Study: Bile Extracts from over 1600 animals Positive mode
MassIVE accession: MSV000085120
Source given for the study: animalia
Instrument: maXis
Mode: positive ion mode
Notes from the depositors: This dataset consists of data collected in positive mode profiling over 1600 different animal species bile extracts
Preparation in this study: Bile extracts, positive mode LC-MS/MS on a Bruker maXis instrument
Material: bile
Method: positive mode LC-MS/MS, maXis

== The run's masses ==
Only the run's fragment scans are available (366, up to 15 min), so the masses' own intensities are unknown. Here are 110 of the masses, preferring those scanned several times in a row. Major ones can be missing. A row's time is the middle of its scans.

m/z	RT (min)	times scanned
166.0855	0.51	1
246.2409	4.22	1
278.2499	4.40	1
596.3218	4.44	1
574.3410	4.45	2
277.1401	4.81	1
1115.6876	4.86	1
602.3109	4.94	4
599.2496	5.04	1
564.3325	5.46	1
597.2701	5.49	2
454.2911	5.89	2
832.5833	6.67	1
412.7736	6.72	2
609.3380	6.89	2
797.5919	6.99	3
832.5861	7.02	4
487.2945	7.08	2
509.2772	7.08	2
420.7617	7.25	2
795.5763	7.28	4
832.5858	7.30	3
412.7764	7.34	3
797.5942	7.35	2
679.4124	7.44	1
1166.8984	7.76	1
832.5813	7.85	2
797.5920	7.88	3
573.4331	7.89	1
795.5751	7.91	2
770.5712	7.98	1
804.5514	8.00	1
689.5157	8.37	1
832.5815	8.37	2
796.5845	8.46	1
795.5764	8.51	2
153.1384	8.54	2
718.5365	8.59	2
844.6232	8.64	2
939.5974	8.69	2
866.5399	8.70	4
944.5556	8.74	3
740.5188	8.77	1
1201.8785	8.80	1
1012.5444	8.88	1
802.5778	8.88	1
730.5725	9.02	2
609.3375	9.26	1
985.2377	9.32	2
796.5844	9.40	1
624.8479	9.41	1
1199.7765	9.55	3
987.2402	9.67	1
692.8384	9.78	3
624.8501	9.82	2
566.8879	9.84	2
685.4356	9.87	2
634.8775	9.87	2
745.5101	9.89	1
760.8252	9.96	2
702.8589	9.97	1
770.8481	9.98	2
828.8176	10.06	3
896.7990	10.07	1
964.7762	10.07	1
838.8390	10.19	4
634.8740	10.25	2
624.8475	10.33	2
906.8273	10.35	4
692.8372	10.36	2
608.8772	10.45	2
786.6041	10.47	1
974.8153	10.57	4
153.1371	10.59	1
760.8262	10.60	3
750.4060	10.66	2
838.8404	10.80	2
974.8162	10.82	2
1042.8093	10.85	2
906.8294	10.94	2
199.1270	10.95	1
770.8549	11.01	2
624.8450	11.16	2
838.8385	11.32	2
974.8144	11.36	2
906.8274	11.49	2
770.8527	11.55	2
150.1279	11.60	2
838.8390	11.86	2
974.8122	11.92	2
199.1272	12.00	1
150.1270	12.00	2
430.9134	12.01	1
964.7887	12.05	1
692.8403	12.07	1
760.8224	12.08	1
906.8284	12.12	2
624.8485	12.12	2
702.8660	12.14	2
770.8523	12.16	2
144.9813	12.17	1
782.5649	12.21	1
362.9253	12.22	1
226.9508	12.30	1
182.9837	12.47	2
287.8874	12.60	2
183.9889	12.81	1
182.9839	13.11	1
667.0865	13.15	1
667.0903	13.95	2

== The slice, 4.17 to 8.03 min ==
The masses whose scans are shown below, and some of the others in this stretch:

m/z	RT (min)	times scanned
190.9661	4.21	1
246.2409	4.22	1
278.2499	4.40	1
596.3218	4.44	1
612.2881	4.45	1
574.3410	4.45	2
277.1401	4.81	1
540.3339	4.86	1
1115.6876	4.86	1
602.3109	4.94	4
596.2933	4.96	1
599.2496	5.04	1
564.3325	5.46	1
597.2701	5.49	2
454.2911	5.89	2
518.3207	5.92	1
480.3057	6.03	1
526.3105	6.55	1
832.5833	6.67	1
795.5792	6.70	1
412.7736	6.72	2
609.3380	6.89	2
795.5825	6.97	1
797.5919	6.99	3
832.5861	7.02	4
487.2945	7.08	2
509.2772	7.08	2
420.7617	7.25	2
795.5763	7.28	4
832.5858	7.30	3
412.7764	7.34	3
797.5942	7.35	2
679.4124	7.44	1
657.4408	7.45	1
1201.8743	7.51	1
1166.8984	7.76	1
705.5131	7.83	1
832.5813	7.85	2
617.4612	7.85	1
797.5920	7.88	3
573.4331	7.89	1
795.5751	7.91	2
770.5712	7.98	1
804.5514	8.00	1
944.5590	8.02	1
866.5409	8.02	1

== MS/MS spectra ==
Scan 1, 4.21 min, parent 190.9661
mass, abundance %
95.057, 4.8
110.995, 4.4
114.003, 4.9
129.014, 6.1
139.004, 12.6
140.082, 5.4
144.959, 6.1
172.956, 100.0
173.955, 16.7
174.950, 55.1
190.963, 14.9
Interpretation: C7H5Cl2O2+; most likely C7H4Cl2O2 as [M+H]+. No structure assigned. (p = 0.92). Class: Benzene and substituted derivatives. This scan alone may not settle the call.
Possible structures for C7H4Cl2O2 [M+H]+ (probability): 2,4-Dichlorobenzoic acid, O=C(O)c1ccc(Cl)cc1Cl (41%) | 2,6-dichlorobenzoic acid, O=C(O)c1c(Cl)cccc1Cl (5%) | 2,5-dichlorobenzoic acid, O=C(O)c1cc(Cl)ccc1Cl (5%) | none of these (49%)
Annotated peaks: m/z 172.956 C7H3Cl2O+ | m/z 144.959 C6H3Cl2+

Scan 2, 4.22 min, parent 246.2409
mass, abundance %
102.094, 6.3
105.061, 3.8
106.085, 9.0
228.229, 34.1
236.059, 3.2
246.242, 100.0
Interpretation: Tentative composition C14H32NO2+. This scan alone may not settle the call.

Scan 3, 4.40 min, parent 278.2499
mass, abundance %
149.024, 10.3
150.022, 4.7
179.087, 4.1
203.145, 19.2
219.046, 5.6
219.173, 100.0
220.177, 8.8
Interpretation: Tentative composition C18H32NO+. (p = 0.81). Class: Benzene and substituted derivatives. This scan alone may not settle the call.
Annotated peaks: m/z 219.173 C15H23O+

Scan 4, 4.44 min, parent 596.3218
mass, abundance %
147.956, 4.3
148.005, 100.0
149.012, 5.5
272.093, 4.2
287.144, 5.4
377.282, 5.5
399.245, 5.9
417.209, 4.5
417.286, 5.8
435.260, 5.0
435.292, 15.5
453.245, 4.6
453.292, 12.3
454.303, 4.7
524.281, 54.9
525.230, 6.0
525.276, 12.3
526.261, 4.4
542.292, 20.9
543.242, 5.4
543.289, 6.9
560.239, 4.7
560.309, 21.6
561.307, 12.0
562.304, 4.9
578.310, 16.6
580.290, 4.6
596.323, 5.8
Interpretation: [M+Na]+ of C29H51NO8S; a weak lead is CC(CCC(O)C(C)C(=O)NCCS(=O)(=O)O)C1CCC2C3C(O)CC4CC(O)CCC4(C)C3CC(O)C12C or something close to it. (p = 0.65). Class: Steroids and steroid derivatives.
Annotated peaks: m/z 596.323 precursor | m/z 580.290 C28H47NNaO8S+ | m/z 578.310 C29H49NNaO7S+ | m/z 417.286 C22H41O7+ | m/z 417.209 C22H34NaO4S+

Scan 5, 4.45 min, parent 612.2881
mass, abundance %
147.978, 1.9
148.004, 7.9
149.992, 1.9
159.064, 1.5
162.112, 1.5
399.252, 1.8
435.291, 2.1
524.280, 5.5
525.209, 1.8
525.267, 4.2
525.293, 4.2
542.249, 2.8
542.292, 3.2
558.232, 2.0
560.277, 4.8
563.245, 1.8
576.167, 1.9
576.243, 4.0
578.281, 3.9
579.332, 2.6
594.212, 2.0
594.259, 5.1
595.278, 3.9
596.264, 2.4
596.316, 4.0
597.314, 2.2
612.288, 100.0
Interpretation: Tentative composition C32H44NaO10+. The selected precursor is its M+1 isotope peak.

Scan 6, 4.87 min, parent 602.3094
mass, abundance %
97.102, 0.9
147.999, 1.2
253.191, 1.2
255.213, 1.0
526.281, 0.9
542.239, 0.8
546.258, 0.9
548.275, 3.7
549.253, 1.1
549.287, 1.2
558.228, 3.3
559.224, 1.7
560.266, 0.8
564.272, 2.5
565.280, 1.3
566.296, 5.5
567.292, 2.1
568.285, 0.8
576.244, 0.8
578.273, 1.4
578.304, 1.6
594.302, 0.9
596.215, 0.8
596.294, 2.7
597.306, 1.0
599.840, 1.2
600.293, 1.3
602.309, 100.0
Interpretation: Losses from the precursor: C3H6 to 560.266, 3 H2O to 548.275.

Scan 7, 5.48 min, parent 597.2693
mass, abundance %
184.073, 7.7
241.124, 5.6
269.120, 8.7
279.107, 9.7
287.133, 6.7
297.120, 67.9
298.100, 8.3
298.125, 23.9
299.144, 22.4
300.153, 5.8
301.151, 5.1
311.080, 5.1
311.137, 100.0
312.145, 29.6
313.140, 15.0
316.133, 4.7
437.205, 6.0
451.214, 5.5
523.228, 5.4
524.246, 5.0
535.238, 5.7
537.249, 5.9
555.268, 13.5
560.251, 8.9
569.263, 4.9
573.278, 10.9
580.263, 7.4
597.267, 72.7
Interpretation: C34H37N4O6+; most likely C34H36N4O6 as [M+H]+. No structure assigned. (p = 0.85). Class: Tetrapyrroles and derivatives. This scan alone may not settle the call.
Annotated peaks: m/z 597.267 precursor | m/z 537.249 C32H33N4O4+ | m/z 535.238 C32H31N4O4+ | m/z 524.246 C33H34NO5+ | m/z 437.205 C25H29N2O5+ | m/z 316.133 C21H18NO2+ | m/z 312.145 C15H22NO6+ | m/z 300.153 C13H22N3O5+ | m/z 299.144 C22H19O+ | m/z 298.100 C12H16N3O6+ | m/z 287.133 C11H19N4O5+ | m/z 279.107 C12H15N4O4+ | m/z 241.124 C16H17O2+

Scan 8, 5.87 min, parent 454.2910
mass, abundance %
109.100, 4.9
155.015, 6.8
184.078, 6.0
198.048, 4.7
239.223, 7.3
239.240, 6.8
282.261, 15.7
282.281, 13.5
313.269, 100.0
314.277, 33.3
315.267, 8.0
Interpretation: The ion is C21H45NO7P+. This scan alone may not settle the call.

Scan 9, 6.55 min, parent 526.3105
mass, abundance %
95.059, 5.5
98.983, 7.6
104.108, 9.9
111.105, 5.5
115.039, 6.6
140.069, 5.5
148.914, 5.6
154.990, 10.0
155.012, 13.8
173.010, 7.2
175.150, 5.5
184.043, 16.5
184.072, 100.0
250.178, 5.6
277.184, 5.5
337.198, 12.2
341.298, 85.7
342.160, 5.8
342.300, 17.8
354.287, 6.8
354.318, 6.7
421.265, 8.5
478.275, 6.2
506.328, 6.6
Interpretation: A weak lead: LPS 18:0, C24H48NO9P, [M+H]+. This scan alone may not settle the call. (p = 0.54).
Annotated peaks: m/z 154.990 C6H4O3P+ | m/z 140.069 C7H10NO2+ | m/z 115.039 C5H7O3+ | m/z 104.108 C5H14NO+ | m/z 98.983 H4O4P+

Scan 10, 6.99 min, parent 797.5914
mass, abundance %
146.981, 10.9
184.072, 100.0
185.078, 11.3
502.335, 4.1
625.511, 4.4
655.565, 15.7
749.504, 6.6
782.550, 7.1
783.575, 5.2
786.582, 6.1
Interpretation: Tentative composition C45H83NO8P+.

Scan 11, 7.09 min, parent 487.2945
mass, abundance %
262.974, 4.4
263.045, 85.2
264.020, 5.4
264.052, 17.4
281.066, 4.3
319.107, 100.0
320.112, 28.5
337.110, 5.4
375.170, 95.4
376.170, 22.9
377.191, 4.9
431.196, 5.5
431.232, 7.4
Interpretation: Tentatively CC(C)(C)c1cc2c(c(C(C)(C)C)c1)OP(=O)(O)Oc1c(cc(C(C)(C)C)cc1C(C)(C)C)C2 (C29H43O4P, [M+H]+). (p = 0.57).
Possible structures for C29H43O4P [M+H]+ (probability): CC(C)(C)c1cc2c(c(C(C)(C)C)c1)OP(=O)(O)Oc1c(cc(C(C)(C)C)cc1C(C)(C)C)C2 (57%) | none of these (43%)
Annotated peaks: m/z 431.232 C25H36O4P+ | m/z 375.170 C21H28O4P+ | m/z 319.107 C17H20O4P+ | m/z 263.045 C13H12O4P+

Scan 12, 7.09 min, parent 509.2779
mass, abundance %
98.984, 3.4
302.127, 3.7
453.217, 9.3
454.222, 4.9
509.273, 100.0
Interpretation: Elutes with scan 11, and together they fit one molecule, C29H43O4P, as [M+H]+ there and [M+Na]+ here. Tentatively CC(C)(C)c1cc2c(c(C(C)(C)C)c1)OP(=O)(O)Oc1c(cc(C(C)(C)C)cc1C(C)(C)C)C2 (C29H43O4P, [M+Na]+). Another ion of the same compound would help confirm this. (p = 0.53).
Annotated peaks: m/z 509.273 precursor | m/z 453.217 C25H35NaO4P+

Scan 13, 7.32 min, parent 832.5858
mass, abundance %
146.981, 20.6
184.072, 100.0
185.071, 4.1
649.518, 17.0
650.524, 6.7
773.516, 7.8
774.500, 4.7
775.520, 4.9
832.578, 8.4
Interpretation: Tentative composition C46H84NNaO8P+. (p = 0.61). Class: Glycerophospholipids.
Annotated peaks: m/z 832.578 precursor | m/z 775.520 C43H77NaO8P+ | m/z 774.500 C42H74NNaO8P+ | m/z 146.981 C2H5NaO4P+

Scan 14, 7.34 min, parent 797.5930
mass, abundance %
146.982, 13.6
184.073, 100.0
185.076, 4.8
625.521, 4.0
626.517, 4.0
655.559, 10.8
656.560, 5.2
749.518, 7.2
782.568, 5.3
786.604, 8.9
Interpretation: Tentative composition C45H83NO8P+.

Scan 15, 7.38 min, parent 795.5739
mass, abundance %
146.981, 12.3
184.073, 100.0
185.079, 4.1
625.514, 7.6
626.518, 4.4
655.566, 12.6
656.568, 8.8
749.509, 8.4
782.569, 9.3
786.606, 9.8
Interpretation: Tentative composition C45H81NO8P+.

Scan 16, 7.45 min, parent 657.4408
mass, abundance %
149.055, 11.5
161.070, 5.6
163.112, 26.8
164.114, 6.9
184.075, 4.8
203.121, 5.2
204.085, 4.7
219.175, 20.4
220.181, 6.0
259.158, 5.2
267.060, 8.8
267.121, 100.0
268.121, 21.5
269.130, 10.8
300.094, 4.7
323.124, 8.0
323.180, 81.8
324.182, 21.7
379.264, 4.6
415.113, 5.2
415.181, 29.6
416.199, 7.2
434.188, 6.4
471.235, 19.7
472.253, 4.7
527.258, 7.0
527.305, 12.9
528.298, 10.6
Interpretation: Tentatively CC(C)(C)c1cc(CCC(=O)OCC(CO)(CO)COC(=O)CCc2cc(C(C)(C)C)c(O)c(C(C)(C)C)c2)cc(C(C)(C)C)c1O (C39H60O8, [M+H]+). (p = 0.62). Class: Benzene and substituted derivatives.
Possible structures for C39H60O8 [M+H]+ (probability): CC(C)(C)c1cc(CCC(=O)OCC(CO)(CO)COC(=O)CCc2cc(C(C)(C)C)c(O)c(C(C)(C)C)c2)cc(C(C)(C)C)c1O (62%) | CC(C)(C)c1cc(CCC(=O)OCC(C)(COC(=O)CCc2cc(C(C)(C)C)c(O)c(C(C)(C)C)c2)C(O)O)cc(C(C)(C)C)c1O (7%) | none of these (31%)
Annotated peaks: m/z 527.305 C31H43O7+ | m/z 471.235 C27H35O7+ | m/z 379.264 C26H35O2+ | m/z 323.180 C25H23+ | m/z 323.124 C20H19O4+ | m/z 269.130 C21H17+ | m/z 267.121 C14H19O5+ | m/z 219.175 C15H23O+ | m/z 163.112 C11H15O+

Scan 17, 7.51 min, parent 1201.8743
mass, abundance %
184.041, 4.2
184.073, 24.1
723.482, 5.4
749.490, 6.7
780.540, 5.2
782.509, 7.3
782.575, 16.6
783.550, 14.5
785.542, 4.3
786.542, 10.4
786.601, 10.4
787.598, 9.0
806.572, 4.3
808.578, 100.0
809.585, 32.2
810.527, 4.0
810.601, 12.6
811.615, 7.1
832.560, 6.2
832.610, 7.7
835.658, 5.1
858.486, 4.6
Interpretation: A weak lead: LPC O-24:2, C32H64NO6P, [2M+Na]+. Another ion of the same compound would help confirm this. (p = 0.86)

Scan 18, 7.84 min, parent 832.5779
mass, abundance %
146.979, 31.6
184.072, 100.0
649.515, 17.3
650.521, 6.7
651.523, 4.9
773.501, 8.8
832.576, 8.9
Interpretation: Tentative composition C46H84NNaO8P+. (p = 0.61). Class: Glycerophospholipids.
Annotated peaks: m/z 832.576 precursor | m/z 773.501 C43H75NaO8P+

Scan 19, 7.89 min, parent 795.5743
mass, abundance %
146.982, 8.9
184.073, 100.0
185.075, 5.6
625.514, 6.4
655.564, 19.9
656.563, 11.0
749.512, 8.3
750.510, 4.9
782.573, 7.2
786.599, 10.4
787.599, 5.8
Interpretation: Tentative composition C45H81NO8P+.

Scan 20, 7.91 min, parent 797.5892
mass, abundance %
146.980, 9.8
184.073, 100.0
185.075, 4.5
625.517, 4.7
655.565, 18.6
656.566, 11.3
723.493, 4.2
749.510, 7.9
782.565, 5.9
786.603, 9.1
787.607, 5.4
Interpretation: Tentative composition C45H83NO8P+. The selected precursor is its M+1 isotope peak. (p = 0.82)

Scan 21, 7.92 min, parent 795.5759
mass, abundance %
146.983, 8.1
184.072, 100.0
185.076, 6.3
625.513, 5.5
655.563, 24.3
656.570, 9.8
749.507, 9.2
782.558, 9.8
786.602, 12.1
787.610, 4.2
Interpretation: Tentative composition C45H81NO8P+.

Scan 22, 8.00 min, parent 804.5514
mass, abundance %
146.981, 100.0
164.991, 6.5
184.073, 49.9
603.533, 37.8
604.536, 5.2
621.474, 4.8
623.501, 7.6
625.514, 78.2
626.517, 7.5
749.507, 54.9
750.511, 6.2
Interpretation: Tentative composition C44H80NNaO8P+. (p = 0.68). Class: Glycerophospholipids.
Annotated peaks: m/z 164.991 C2H7NaO5P+ | m/z 146.981 C2H5NaO4P+

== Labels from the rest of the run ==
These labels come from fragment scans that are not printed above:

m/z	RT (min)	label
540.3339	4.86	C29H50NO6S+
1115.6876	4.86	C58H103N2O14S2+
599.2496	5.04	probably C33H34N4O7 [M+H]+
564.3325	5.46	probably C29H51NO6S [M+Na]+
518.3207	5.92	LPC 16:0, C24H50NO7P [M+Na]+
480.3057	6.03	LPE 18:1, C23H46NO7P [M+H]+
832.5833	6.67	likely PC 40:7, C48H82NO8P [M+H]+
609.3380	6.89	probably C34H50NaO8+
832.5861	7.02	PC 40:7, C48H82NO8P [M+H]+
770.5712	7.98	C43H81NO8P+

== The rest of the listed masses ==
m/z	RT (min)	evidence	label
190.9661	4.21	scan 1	probably C7H4Cl2O2 [M+H]+
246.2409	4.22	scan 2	tentatively C14H32NO2+
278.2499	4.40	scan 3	tentatively C18H32NO+
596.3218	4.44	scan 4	tentatively CC(CCC(O)C(C)C(=O)NCCS(=O)(=O)O)C1CCC2C3C(O)CC4CC(O)CCC4(C)C3CC(O)C12C or an isomer, C29H51NO8S [M+Na]+
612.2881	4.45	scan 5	perhaps an isotope peak of C32H44NaO10+
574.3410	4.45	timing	probably [M+H]+ of the molecule that gives 596.3218 (C29H51NO8S)
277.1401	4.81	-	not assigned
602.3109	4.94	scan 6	not assigned
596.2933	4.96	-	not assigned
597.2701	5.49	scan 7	probably C34H36N4O6 [M+H]+
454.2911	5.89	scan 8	probably C21H45NO7P+
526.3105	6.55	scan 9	tentatively LPS 18:0, C24H48NO9P [M+H]+
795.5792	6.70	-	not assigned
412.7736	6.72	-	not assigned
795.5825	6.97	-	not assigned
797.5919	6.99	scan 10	perhaps an isotope peak of C45H83NO8P+
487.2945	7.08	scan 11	tentatively CC(C)(C)c1cc2c(c(C(C)(C)C)c1)OP(=O)(O)Oc1c(cc(C(C)(C)C)cc1C(C)(C)C)C2, C29H43O4P [M+H]+, usually a lab contaminant
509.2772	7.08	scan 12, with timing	probably [M+Na]+ of the molecule that gives 487.2945 (C29H43O4P), usually a lab contaminant
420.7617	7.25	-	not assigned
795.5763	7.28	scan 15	perhaps an isotope peak of C45H81NO8P+
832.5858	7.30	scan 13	tentatively C46H84NNaO8P+
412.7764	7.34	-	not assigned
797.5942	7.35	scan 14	perhaps an isotope peak of C45H83NO8P+
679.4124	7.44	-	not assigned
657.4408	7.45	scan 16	tentatively CC(C)(C)c1cc(CCC(=O)OCC(CO)(CO)COC(=O)CCc2cc(C(C)(C)C)c(O)c(C(C)(C)C)c2)cc(C(C)(C)C)c1O, C39H60O8 [M+H]+, usually a lab contaminant
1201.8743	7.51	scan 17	tentatively LPC O-24:2, C32H64NO6P [2M+Na]+
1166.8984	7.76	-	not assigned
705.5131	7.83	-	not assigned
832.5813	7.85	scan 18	tentatively C46H84NNaO8P+
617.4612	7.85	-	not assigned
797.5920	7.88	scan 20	perhaps an isotope peak of C45H83NO8P+
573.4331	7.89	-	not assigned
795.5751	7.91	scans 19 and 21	perhaps an isotope peak of C45H81NO8P+
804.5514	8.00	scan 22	tentatively C44H80NNaO8P+
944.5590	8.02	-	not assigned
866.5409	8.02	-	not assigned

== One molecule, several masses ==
- At 4.44 min, 2 masses probably come from one molecule, tentatively CC(CCC(O)C(C)C(=O)NCCS(=O)(=O)O)C1CCC2C3C(O)CC4CC(O)CCC4(C)C3CC(O)C12C or an isomer (C29H51NO8S): 596.3218 [M+Na]+ and 574.3410 [M+H]+.
- At 7.08 min, 2 masses probably come from one molecule, tentatively CC(C)(C)c1cc2c(c(C(C)(C)C)c1)OP(=O)(O)Oc1c(cc(C(C)(C)C)cc1C(C)(C)C)C2 (C29H43O4P), usually a lab contaminant: 487.2945 [M+H]+ and 509.2772 [M+Na]+.